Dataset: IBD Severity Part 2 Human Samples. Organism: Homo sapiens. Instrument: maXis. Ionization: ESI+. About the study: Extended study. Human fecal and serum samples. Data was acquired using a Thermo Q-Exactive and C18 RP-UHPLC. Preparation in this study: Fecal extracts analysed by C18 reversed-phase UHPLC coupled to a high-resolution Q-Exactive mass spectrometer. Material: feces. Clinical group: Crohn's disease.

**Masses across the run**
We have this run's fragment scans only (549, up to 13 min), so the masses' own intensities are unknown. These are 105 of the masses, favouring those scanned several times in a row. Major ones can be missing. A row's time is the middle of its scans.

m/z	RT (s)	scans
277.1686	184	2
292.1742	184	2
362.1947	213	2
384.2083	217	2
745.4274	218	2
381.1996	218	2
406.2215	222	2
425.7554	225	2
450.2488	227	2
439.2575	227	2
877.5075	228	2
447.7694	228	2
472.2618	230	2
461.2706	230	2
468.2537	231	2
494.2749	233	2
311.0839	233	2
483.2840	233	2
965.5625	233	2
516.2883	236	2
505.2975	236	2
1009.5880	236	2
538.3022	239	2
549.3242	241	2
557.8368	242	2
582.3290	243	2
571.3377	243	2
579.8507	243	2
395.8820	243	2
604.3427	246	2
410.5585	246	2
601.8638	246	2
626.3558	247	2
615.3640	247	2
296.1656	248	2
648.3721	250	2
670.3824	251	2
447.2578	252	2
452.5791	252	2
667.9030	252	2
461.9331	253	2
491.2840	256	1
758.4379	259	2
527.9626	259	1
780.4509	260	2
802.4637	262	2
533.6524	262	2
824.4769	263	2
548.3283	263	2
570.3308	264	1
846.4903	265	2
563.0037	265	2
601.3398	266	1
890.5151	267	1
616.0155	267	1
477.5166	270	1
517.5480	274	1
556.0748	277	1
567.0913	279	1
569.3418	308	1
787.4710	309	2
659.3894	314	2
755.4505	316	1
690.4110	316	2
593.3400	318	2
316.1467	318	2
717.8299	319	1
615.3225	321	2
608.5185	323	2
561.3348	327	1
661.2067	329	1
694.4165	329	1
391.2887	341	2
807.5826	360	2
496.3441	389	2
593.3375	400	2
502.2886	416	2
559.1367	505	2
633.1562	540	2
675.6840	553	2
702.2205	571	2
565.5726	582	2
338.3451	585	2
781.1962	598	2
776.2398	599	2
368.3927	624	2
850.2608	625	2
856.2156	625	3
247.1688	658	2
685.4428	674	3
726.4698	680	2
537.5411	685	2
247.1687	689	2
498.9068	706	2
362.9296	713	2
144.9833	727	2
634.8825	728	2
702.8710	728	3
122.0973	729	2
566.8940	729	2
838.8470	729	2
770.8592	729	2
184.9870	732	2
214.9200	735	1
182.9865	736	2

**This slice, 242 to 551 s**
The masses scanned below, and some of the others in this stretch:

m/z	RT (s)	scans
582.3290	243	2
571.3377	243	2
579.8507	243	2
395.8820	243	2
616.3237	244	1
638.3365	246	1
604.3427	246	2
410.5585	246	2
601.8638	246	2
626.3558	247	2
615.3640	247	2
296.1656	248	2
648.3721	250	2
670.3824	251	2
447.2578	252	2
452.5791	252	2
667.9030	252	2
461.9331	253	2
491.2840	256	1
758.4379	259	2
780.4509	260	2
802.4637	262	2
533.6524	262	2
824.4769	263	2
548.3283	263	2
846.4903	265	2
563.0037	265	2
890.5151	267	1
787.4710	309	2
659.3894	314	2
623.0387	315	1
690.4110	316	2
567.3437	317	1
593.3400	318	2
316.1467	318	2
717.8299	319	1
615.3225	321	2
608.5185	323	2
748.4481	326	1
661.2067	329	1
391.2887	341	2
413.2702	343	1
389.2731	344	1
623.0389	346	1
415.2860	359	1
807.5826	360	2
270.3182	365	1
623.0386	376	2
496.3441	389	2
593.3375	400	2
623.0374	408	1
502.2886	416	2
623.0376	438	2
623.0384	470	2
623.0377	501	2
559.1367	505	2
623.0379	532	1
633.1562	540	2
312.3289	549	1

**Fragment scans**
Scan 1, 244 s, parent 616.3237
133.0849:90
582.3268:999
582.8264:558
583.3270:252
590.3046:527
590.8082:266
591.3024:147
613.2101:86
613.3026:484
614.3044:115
Ion formula probably C33H44N4NaO6+. What was isolated is the M+1 isotope of that ion.

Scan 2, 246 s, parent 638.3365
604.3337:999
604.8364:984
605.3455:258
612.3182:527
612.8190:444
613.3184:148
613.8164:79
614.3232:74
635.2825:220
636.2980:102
Ion formula probably C38H42F2N5O2+. This ion alone may not settle the call. Some main peaks are unassigned, so the spectrum may be mixed.

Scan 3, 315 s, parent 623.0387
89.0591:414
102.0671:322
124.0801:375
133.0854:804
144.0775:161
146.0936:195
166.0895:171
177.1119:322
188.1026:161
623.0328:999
Likely inorganic or metal-containing ion. A better scan would help confirm this.

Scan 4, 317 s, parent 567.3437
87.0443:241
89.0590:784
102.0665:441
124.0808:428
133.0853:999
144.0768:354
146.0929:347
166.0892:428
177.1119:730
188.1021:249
Ion formula probably C27H51O12+.
Chance of each structure for C27H52O13 [M+H-H2O]+: C#CCOCCOCCOCCOCCOCCOCCOCCOCCOCCOCCOCCOCCO, p=0.40; CC=C(C)C(=O)OCCOCCOCCOCCOCCOCCOCCOCCOCCOCCOCCO, p=0.03; other, p=0.57
Peak assignments: 87.0443 C4H7O2+; 89.0590 C4H9O2+

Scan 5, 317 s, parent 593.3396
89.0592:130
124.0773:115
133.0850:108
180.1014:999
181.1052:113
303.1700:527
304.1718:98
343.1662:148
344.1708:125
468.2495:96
Ion C33H45N4O6+, likely [M+H]+ of C33H44N4O6; structure open. A better scan would help confirm this.
Chance of each structure for C33H44N4O6 [M+H]+: Urobilinogen, CCC1=C(C)C(Cc2[nH]c(Cc3[nH]c(CC4NC(=O)C(C)=C4CC)c(C)c3CCC(=O)O)c(CCC(=O)O)c2C)NC1=O, p=0.34; CCC1=C(C)C(Cc2[nH]c(Cc3[nH]c(CC4NC(=O)C(CC)=C4C)c(C)c3CCC(=O)O)c(CCC(=O)O)c2C)NC1=O, p=0.04; other, p=0.62
Peak assignments: 180.1014 C10H14NO2+

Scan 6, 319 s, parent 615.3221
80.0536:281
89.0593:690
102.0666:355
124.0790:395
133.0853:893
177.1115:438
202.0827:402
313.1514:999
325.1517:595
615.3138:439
Elutes with scan 5, and the two masses fit one molecule, C33H44N4O6, as [M+H]+ there and [M+Na]+ here. [M+Na]+ of C33H44N4O6; best candidate, uncertain: Urobilinogen, CCC1=C(C)C(Cc2[nH]c(Cc3[nH]c(CC4NC(=O)C(C)=C4CC)c(C)c3CCC(=O)O)c(CCC(=O)O)c2C)NC1=O. Likely class: Tetrapyrroles and derivatives. A better scan would help confirm this.
Chance of each structure for C33H44N4O6 [M+Na]+: Urobilinogen, CCC1=C(C)C(Cc2[nH]c(Cc3[nH]c(CC4NC(=O)C(C)=C4CC)c(C)c3CCC(=O)O)c(CCC(=O)O)c2C)NC1=O, p=0.65; CCC1=C(C)C(Cc2[nH]c(Cc3[nH]c(CC4NC(=O)C(CC)=C4C)c(C)c3CCC(=O)O)c(CCC(=O)O)c2C)NC1=O, p=0.06; other, p=0.29
Peak assignments: 102.0666 C3H8N3O+; 615.3138 precursor

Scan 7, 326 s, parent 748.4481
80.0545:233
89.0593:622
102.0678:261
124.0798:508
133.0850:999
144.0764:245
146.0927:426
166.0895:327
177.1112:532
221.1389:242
Ion formula probably C32H66N3O16+.
Chance of each structure for C32H65N3O16 [M+H]+: [N-]=[N+]=NCCOCCOCCOCCOCCOCCOCCOCCOCCOCCOCCOCCOCCOCCOCCOCCO, p=0.46; other, p=0.54
Peak assignments: 89.0593 C4H9O2+

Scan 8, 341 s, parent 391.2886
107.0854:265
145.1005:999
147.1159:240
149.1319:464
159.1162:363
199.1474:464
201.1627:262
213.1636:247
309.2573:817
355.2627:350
[M+H]+ of C24H38O4; best candidate, uncertain: 12-Ketolithocholic acid, CC(CCC(=O)O)C1CCC2C3CCC4CC(O)CCC4(C)C3CC(=O)C12C. Likely class: Steroids and steroid derivatives.
Chance of each structure for C24H38O4 [M+H]+: 12-Ketolithocholic acid, CC(CCC(=O)O)C1CCC2C3CCC4CC(O)CCC4(C)C3CC(=O)C12C, p=0.55; CC(CC(O)C(=O)O)C1CCC2C3CCC4CCCCC4(C)C3CC(=O)C12C, p=0.05; 7beta-Hydroxy-12-oxo-5beta-cholan-24-oic Acid, CC(CCC(=O)O)C1CCC2C3C(O)CC4CCCCC4(C)C3CC(=O)C12C, p=0.04; other, p=0.36
Peak assignments: 107.0854 C8H11+; 145.1005 C11H13+; 147.1159 C11H15+; 149.1319 C11H17+; 159.1162 C12H15+; 199.1474 C15H19+; 201.1627 C15H21+; 213.1636 C16H21+; 309.2573 C23H33+; 355.2627 C24H35O2+ loss of 2 H2O

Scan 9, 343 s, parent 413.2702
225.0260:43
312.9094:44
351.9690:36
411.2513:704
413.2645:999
Elutes with scan 8, and the two masses fit one molecule, C24H38O4, as [M+H]+ there and [M+Na]+ here. The ion is then C24H38NaO4+.

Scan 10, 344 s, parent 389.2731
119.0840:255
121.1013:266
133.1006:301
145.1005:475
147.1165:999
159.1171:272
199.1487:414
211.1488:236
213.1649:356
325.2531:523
[M+H]+ of C24H36O4; best candidate, uncertain: 3,12-Diketocholanic acid, CC(CCC(=O)O)C1CCC2C3CCC4CC(=O)CCC4(C)C3CC(=O)C12C.
Chance of each structure for C24H36O4 [M+H]+: 3,12-Diketocholanic acid, CC(CCC(=O)O)C1CCC2C3CCC4CC(=O)CCC4(C)C3CC(=O)C12C, p=0.67; 7,12-Dioxo-5beta-cholan-24-oic acid, CC(CCC(=O)O)C1CCC2C3C(=O)CC4CCCCC4(C)C3CC(=O)C12C, p=0.03; other, p=0.30
Peak assignments: 119.0840 C9H11+; 121.1013 C9H13+; 145.1005 C11H13+; 147.1165 C11H15+; 159.1171 C12H15+; 199.1487 C15H19+; 211.1488 C16H19+; 213.1649 C16H21+; 325.2531 C23H33O+ loss of CH2O2 + H2O

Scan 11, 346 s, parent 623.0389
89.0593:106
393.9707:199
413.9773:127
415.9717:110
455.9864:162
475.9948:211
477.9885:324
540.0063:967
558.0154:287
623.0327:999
Likely inorganic or metal-containing ion. A better scan would help confirm this.

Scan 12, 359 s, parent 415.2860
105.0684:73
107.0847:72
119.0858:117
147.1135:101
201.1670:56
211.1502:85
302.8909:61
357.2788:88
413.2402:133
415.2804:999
Composition C24H40NaO4+; not identified further. Likely class: Steroids and steroid derivatives. A better scan would help confirm this.
Peak assignments: 107.0847 C8H11+; 119.0858 C9H11+; 357.2788 C24H37O2+; 415.2804 precursor

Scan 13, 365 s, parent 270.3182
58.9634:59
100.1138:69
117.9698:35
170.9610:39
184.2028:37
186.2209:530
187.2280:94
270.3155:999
Ion formula probably C18H40N+. A better scan would help confirm this.
Peak assignments: 184.2028 C12H26N+ loss of C6H14; 186.2209 C12H28N+ loss of C6H12; 270.3155 precursor

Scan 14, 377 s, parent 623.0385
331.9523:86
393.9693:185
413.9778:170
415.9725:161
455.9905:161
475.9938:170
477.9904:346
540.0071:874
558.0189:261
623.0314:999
Likely inorganic or metal-containing ion. A better scan would help confirm this.

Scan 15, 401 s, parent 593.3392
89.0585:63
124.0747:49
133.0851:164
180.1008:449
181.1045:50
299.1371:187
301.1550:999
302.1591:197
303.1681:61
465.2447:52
Ion C33H45N4O6+, likely [M+H]+ of C33H44N4O6; structure open. Likely class: Tetrapyrroles and derivatives. A better scan would help confirm this.
Chance of each structure for C33H44N4O6 [M+H]+: CCC1=C(C)C(Cc2[nH]c(Cc3[nH]c(CC4NC(=O)C(C)C4CC)c(C)c3CCC(=O)O)c(CCC(=O)O)c2C)=NC1=O, p=0.27; CCC1=C(C)C(Cc2[nH]c(Cc3[nH]c(CC4NC(=O)C(CC)=C4C)c(C)c3CCC(=O)O)c(CCC(=O)O)c2C)NC1=O, p=0.05; other, p=0.68
Peak assignments: 180.1008 C10H14NO2+; 299.1371 C17H19N2O3+

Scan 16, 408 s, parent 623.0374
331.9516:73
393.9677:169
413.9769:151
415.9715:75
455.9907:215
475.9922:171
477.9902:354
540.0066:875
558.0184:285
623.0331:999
Likely inorganic or metal-containing ion.

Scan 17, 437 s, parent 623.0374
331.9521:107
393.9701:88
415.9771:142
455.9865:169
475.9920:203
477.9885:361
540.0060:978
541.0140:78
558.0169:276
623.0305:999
Likely inorganic or metal-containing ion. A better scan would help confirm this.

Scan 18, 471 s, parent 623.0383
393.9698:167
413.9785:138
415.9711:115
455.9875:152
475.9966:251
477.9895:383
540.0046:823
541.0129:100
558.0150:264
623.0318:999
Likely inorganic or metal-containing ion. A better scan would help confirm this.

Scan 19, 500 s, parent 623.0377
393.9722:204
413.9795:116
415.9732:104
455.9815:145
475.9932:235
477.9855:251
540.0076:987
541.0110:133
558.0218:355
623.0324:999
Likely inorganic or metal-containing ion. A better scan would help confirm this.

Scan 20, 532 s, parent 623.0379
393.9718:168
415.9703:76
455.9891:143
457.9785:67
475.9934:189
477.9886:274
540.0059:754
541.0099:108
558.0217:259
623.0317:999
Likely inorganic or metal-containing ion. A better scan would help confirm this.

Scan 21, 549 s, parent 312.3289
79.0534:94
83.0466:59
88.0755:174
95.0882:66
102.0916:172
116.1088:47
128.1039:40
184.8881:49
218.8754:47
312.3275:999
Ion formula probably C20H42NO+.
Chance of each structure for C20H41NO [M+H]+: Icosanamide, CCCCCCCCCCCCCCCCCCCC(N)=O, p=0.38; other, p=0.62
Peak assignments: 79.0534 C6H7+; 88.0755 C4H10NO+; 102.0916 C5H12NO+; 312.3275 precursor

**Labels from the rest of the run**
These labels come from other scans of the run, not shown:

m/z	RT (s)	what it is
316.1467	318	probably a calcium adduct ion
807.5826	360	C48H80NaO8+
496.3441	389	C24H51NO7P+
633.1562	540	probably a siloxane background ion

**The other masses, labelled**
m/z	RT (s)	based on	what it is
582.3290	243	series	probably a PEG-type polymer or detergent, one of a series 44.026 Da apart in neutral mass
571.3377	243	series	probably a PEG-type polymer or detergent, one of a series 44.026 Da apart in neutral mass
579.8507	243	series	probably a PEG-type polymer or detergent, one of a series 44.026 Da apart in neutral mass
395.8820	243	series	probably a PEG-type polymer or detergent, one of a series 44.026 Da apart in neutral mass
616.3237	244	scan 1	perhaps an isotope peak of C33H44N4NaO6+, in a PEG-type series, so probably a contaminant
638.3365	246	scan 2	tentatively C38H42F2N5O2+ (the spectrum may be mixed)
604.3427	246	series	probably a PEG-type polymer or detergent, one of a series 44.026 Da apart in neutral mass
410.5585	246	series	probably a PEG-type polymer or detergent, one of a series 44.026 Da apart in neutral mass
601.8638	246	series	probably a PEG-type polymer or detergent, one of a series 44.026 Da apart in neutral mass
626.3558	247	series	probably a PEG-type polymer or detergent, one of a series 44.026 Da apart in neutral mass
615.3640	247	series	probably a PEG-type polymer or detergent, one of a series 44.026 Da apart in neutral mass
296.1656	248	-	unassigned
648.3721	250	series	probably a PEG-type polymer or detergent, one of a series 44.026 Da apart in neutral mass
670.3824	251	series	probably a PEG-type polymer or detergent, one of a series 44.026 Da apart in neutral mass
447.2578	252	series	probably a PEG-type polymer or detergent, one of a series 44.026 Da apart in neutral mass
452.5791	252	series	probably a PEG-type polymer or detergent, one of a series 44.026 Da apart in neutral mass
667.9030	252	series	probably a PEG-type polymer or detergent, one of a series 44.026 Da apart in neutral mass
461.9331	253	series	probably a PEG-type polymer or detergent, one of a series 44.026 Da apart in neutral mass
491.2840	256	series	probably a PEG-type polymer or detergent, one of a series 44.026 Da apart in neutral mass
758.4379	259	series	probably a PEG-type polymer or detergent, one of a series 44.026 Da apart in neutral mass
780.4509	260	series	probably a PEG-type polymer or detergent, one of a series 44.026 Da apart in neutral mass
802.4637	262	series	probably a PEG-type polymer or detergent, one of a series 44.026 Da apart in neutral mass
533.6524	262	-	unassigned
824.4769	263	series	probably a PEG-type polymer or detergent, one of a series 44.026 Da apart in neutral mass
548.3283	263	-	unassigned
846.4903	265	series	probably a PEG-type polymer or detergent, one of a series 44.026 Da apart in neutral mass
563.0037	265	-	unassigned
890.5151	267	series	probably a PEG-type polymer or detergent, one of a series 44.026 Da apart in neutral mass
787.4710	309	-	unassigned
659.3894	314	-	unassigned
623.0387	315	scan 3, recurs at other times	probably an inorganic or metal-containing ion (perhaps background, or a peak's tail)
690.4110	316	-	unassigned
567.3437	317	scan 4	tentatively C27H51O12+
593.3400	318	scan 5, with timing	probably [M+H]+ of the molecule that gives 615.3225 (tentatively Urobilinogen)
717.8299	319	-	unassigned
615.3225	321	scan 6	tentatively Urobilinogen, C33H44N4O6 [M+Na]+
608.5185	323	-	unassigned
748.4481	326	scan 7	tentatively C32H66N3O16+
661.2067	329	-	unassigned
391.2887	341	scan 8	tentatively 12-Ketolithocholic acid, C24H38O4 [M+H]+
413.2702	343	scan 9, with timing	probably [M+Na]+ of the molecule that gives 391.2887 (tentatively 12-Ketolithocholic acid)
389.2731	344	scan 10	tentatively 3,12-Diketocholanic acid, C24H36O4 [M+H]+
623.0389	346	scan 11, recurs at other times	probably an inorganic or metal-containing ion (perhaps background, or a peak's tail)
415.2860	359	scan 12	probably C24H40NaO4+
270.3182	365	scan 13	tentatively C18H40N+
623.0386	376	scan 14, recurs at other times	probably an inorganic or metal-containing ion (perhaps background, or a peak's tail)
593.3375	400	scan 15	probably C33H44N4O6 [M+H]+
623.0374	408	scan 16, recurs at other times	probably an inorganic or metal-containing ion (perhaps background, or a peak's tail)
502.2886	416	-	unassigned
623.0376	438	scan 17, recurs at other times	probably an inorganic or metal-containing ion (perhaps background, or a peak's tail)
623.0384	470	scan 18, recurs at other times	probably an inorganic or metal-containing ion (perhaps background, or a peak's tail)
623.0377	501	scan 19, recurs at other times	probably an inorganic or metal-containing ion (perhaps background, or a peak's tail)
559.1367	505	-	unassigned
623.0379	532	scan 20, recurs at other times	probably an inorganic or metal-containing ion (perhaps background, or a peak's tail)
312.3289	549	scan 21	tentatively C20H42NO+

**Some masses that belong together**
- At 321 s, 2 masses probably come from one molecule, tentatively Urobilinogen (C33H44N4O6): 615.3225 [M+Na]+ and 593.3400 [M+H]+.
- At 341 s, 2 masses probably come from one molecule, tentatively 12-Ketolithocholic acid (C24H38O4): 391.2887 [M+H]+ and 413.2702 [M+Na]+.